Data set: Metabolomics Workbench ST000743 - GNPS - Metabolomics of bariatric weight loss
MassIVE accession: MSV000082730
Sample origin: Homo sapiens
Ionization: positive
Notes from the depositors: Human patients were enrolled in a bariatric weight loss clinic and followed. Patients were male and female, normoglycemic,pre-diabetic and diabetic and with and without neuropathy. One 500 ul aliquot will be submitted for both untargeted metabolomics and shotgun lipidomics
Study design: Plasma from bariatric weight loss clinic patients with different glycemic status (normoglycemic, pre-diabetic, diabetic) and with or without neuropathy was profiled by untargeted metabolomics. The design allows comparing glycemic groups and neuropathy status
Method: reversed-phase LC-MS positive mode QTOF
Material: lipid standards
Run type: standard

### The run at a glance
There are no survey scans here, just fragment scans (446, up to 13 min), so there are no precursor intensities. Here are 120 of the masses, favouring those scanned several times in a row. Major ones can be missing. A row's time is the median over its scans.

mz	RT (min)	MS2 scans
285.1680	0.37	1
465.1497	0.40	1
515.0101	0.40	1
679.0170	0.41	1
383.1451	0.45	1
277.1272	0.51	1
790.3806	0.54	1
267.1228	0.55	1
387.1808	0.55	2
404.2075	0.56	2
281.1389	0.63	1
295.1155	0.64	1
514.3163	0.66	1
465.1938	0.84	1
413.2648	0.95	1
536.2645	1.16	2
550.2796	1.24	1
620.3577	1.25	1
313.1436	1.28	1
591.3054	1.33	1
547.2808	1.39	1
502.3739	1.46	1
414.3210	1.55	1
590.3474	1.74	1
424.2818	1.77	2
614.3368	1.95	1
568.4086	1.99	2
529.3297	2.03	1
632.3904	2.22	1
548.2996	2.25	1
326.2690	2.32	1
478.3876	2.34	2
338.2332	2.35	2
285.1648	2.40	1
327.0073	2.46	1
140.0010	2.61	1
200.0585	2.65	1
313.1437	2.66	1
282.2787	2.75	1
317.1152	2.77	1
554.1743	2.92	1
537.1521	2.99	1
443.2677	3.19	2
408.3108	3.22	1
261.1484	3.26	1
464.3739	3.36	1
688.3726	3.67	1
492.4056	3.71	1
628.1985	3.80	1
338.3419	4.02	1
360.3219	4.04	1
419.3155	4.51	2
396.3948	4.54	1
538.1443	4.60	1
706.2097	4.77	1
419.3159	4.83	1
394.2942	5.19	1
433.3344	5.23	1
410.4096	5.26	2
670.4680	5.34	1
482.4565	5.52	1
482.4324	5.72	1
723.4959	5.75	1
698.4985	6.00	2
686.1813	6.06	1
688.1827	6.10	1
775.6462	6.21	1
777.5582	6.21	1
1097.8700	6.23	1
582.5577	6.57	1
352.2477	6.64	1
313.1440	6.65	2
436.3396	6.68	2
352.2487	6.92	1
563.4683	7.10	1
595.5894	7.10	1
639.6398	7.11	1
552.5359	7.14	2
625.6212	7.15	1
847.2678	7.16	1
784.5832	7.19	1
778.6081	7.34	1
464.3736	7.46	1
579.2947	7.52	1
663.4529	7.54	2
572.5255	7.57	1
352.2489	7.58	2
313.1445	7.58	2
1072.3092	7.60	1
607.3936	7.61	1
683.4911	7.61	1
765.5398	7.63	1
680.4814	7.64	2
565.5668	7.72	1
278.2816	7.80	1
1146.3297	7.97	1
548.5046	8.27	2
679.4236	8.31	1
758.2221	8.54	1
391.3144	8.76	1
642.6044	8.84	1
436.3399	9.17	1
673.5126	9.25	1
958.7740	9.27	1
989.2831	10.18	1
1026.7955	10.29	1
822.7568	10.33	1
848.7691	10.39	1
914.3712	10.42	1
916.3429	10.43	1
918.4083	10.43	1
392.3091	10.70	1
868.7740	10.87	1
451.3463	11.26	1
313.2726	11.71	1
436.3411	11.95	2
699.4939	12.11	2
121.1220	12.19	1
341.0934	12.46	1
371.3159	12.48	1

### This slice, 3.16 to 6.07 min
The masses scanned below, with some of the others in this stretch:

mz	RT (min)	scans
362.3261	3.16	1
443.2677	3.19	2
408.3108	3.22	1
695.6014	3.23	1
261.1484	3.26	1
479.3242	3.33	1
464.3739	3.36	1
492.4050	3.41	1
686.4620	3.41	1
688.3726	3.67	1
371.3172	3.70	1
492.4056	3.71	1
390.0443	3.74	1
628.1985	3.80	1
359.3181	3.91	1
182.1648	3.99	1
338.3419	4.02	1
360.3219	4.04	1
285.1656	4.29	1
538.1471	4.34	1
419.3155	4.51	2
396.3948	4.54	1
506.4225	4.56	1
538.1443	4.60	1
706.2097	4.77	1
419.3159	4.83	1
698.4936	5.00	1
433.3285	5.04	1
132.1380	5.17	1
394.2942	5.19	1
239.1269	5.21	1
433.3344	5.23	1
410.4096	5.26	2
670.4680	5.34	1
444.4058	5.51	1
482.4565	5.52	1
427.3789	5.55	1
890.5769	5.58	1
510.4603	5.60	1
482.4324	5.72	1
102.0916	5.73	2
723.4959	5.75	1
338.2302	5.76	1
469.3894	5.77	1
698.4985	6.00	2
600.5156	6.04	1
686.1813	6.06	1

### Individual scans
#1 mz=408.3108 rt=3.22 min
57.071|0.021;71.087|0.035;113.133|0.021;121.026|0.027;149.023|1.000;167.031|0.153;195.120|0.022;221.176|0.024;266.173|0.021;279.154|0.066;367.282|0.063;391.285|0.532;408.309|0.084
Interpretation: Likely formula C24H38O4 ([M+NH4]+, ion C24H42NO4+). Confidence 0.87.
Assigned peaks:
- 149.023: C8H5O3+
- 367.282: C22H39O4+ loss of C2H3N
- 391.285: C24H39O4+ loss of NH3
- 408.309: precursor

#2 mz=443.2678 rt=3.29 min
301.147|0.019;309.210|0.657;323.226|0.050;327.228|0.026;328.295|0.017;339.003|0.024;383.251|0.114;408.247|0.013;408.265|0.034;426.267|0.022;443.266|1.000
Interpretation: Tentative formulas, best first: C21H39N4O4S+ 0.16.

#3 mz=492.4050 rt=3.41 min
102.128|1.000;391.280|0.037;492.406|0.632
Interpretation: Ion formula probably C30H54NO4+. Confidence 0.74.
Assigned peaks:
- 102.128: C6H16N+
- 492.406: precursor

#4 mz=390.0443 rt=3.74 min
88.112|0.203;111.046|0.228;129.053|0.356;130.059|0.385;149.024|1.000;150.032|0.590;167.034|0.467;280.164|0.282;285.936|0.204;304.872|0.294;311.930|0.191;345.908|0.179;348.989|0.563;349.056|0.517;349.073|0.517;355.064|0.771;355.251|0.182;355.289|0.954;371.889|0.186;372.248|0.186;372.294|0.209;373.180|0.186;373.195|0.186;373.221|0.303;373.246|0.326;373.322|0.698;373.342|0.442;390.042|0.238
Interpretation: By mass alone: 88.112 C5H14N+.

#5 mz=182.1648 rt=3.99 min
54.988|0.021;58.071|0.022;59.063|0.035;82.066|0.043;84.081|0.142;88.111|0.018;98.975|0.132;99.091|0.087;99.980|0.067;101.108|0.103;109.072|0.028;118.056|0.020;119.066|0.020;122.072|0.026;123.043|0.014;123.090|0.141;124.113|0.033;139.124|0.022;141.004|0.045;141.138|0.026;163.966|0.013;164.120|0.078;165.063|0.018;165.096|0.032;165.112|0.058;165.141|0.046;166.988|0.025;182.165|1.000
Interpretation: Likely formula C10H19N3 ([M+H]+, ion C10H20N3+).

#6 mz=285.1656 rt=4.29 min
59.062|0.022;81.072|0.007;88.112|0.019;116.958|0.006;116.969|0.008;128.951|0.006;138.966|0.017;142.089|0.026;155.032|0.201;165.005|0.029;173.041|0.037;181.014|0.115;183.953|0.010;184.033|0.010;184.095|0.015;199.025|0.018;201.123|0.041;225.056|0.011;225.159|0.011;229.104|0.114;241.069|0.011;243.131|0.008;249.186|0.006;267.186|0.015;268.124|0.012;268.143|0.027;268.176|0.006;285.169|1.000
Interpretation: Losses from the precursor: C4H8 to 229.104. By mass alone: 88.112 C5H14N+.

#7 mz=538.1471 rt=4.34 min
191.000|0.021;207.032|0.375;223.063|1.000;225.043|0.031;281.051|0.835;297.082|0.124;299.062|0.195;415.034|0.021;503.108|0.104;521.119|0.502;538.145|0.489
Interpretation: Losses from the precursor: NH3 to 521.119, H2O + NH3 to 503.108.

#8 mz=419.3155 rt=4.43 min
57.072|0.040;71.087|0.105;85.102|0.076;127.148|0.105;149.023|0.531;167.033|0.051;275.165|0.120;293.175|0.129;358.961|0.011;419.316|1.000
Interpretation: Likely Diisononyl phthalate, CC(C)CCCCCCOC(=O)c1ccccc1C(=O)OCCCCCCC(C)C or a close isomer (C26H42O4, [M+H]+). Confidence 0.76. Likely class: Benzene and substituted derivatives.
Assigned peaks:
- 85.102: C6H13+
- 127.148: C9H19+
- 149.023: C8H5O3+
- 167.033: C8H7O4+
- 275.165: C17H23O3+
- 293.175: C17H25O4+
- 419.316: precursor

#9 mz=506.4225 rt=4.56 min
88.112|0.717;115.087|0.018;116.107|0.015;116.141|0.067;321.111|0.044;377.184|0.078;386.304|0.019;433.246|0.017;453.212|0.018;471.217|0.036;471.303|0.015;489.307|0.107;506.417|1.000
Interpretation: By mass alone: 88.112 C5H14N+. Tentative formulas, best first: C31H56NO4+ 0.13.

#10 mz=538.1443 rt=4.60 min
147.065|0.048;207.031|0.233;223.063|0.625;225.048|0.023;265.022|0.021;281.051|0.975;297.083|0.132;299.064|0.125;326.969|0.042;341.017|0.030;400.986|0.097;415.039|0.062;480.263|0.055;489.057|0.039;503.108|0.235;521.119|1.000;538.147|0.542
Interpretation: Losses from the precursor: NH3 to 521.119, H2O + NH3 to 503.108.

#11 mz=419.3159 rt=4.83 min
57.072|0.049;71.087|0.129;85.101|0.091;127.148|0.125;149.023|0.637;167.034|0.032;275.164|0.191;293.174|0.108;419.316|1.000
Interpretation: Likely Diisononyl phthalate, CC(C)CCCCCCOC(=O)c1ccccc1C(=O)OCCCCCCC(C)C or a close isomer (C26H42O4, [M+H]+). Confidence 0.76.
Assigned peaks:
- 71.087: C5H11+
- 85.101: C6H13+
- 127.148: C9H19+
- 149.023: C8H5O3+
- 167.034: C8H7O4+
- 275.164: C17H23O3+
- 293.174: C17H25O4+
- 419.316: precursor

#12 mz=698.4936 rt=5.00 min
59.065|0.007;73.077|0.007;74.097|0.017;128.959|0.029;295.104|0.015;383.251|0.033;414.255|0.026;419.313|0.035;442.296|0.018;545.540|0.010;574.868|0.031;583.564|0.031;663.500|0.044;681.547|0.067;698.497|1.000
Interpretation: By mass alone: 74.097 C4H12N+, 73.077 C3H9N2+.

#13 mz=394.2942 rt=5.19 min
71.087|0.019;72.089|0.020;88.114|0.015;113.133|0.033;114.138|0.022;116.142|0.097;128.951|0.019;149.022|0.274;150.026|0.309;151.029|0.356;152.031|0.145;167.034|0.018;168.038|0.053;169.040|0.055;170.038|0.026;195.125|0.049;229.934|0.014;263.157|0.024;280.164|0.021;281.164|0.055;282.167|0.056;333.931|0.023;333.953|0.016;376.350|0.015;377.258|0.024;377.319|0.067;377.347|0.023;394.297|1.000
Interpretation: By mass alone: 116.142 C7H18N+, 113.133 C8H17+.

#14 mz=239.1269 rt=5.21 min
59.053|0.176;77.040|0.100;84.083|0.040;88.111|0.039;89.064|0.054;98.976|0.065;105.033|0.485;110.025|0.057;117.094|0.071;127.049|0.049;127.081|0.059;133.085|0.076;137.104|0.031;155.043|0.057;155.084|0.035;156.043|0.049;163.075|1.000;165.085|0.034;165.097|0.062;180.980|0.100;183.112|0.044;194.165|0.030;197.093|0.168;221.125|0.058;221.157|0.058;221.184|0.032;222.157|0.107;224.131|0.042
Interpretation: Tentative formulas, best first: C13H19O4+ 0.24.

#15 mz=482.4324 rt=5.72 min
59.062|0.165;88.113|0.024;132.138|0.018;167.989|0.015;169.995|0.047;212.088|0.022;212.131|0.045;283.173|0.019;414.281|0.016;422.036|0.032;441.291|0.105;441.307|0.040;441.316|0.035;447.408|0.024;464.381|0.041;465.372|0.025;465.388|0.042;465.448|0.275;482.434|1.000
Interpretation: By mass alone: 132.138 C7H18NO+, 88.113 C5H14N+.

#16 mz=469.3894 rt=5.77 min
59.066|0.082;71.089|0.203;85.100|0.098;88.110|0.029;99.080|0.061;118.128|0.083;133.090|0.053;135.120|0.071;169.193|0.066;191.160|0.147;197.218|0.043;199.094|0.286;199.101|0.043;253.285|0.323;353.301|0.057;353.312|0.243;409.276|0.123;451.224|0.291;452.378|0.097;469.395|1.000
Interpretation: Composition C28H53O5+; not identified further. This ion alone may not settle the call.

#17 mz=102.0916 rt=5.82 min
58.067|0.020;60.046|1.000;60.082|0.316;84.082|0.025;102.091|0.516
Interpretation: Ion formula probably C5H12NO+.

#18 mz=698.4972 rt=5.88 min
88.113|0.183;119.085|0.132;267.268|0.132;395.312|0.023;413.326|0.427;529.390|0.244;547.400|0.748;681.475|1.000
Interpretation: Ion formula probably C42H68NO7+. Confidence 0.64.
Structure candidates for C42H64O7 [M+NH4]+, most likely first:
- CCCCCCCCCCCCCCCCCC(=O)OCC(O)C1OC(c2ccc(C)c(C)c2)OC2COC(c3ccc(C)c(C)c3)OC21: 0.23
- none of these: 0.77
Assigned peaks:
- 119.085: C9H11+
- 267.268: C18H35O+
- 413.326: C24H45O5+
- 529.390: C33H53O5+
- 547.400: C33H55O6+
- 681.475: C42H65O7+ loss of NH3

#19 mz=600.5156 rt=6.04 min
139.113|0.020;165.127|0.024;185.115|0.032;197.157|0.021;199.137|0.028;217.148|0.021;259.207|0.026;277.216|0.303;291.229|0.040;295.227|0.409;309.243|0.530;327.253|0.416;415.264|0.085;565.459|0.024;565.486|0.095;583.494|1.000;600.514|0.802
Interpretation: Ion formula probably C35H70NO6+. Confidence 0.70.
Assigned peaks:
- 277.216: C18H29O2+
- 291.229: C19H31O2+
- 295.227: C18H31O3+
- 309.243: C19H33O3+
- 327.253: C19H35O4+
- 565.486: C35H65O5+ loss of H2O + NH3
- 583.494: C35H67O6+ loss of NH3
- 600.514: precursor

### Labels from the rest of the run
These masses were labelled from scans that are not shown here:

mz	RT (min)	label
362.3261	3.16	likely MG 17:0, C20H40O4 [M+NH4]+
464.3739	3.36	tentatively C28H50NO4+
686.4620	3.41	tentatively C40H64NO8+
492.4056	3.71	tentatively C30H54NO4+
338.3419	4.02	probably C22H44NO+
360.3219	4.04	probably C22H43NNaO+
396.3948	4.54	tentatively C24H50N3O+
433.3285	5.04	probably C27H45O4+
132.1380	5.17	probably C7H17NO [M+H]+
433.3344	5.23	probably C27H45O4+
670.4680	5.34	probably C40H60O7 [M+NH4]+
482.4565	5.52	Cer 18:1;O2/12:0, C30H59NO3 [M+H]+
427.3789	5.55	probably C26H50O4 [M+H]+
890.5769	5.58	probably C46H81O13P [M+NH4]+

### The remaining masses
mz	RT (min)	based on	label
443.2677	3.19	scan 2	unassigned
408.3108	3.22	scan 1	probably C24H38O4 [M+NH4]+
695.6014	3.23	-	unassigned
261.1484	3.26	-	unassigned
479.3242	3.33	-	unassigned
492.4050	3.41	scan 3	tentatively C30H54NO4+
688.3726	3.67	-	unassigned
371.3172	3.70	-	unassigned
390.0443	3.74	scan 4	unassigned
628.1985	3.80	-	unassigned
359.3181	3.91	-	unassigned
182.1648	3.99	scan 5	probably C10H19N3 [M+H]+
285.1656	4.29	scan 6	unassigned
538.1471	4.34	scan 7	unassigned
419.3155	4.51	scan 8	likely Diisononyl phthalate or an isomer, C26H42O4 [M+H]+, usually a lab contaminant
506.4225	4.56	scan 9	unassigned
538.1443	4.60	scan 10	unassigned
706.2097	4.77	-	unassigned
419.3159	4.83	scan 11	likely Diisononyl phthalate or an isomer, C26H42O4 [M+H]+, usually a lab contaminant
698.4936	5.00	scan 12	unassigned
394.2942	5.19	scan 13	unassigned
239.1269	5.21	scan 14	unassigned
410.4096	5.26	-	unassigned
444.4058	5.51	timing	probably [M+NH4]+ of the molecule that gives 427.3789 (C26H50O4)
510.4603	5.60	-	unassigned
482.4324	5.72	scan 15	unassigned
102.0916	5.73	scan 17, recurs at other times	tentatively C5H12NO+ (perhaps background, or a peak's tail)
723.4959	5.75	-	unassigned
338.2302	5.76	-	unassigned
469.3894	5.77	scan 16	probably C28H53O5+
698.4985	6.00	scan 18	tentatively C42H68NO7+
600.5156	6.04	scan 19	tentatively C35H70NO6+
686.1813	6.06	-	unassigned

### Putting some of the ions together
- At 5.55 min, 2 masses probably come from one molecule, C26H50O4: 427.3789 [M+H]+ and 444.4058 [M+NH4]+.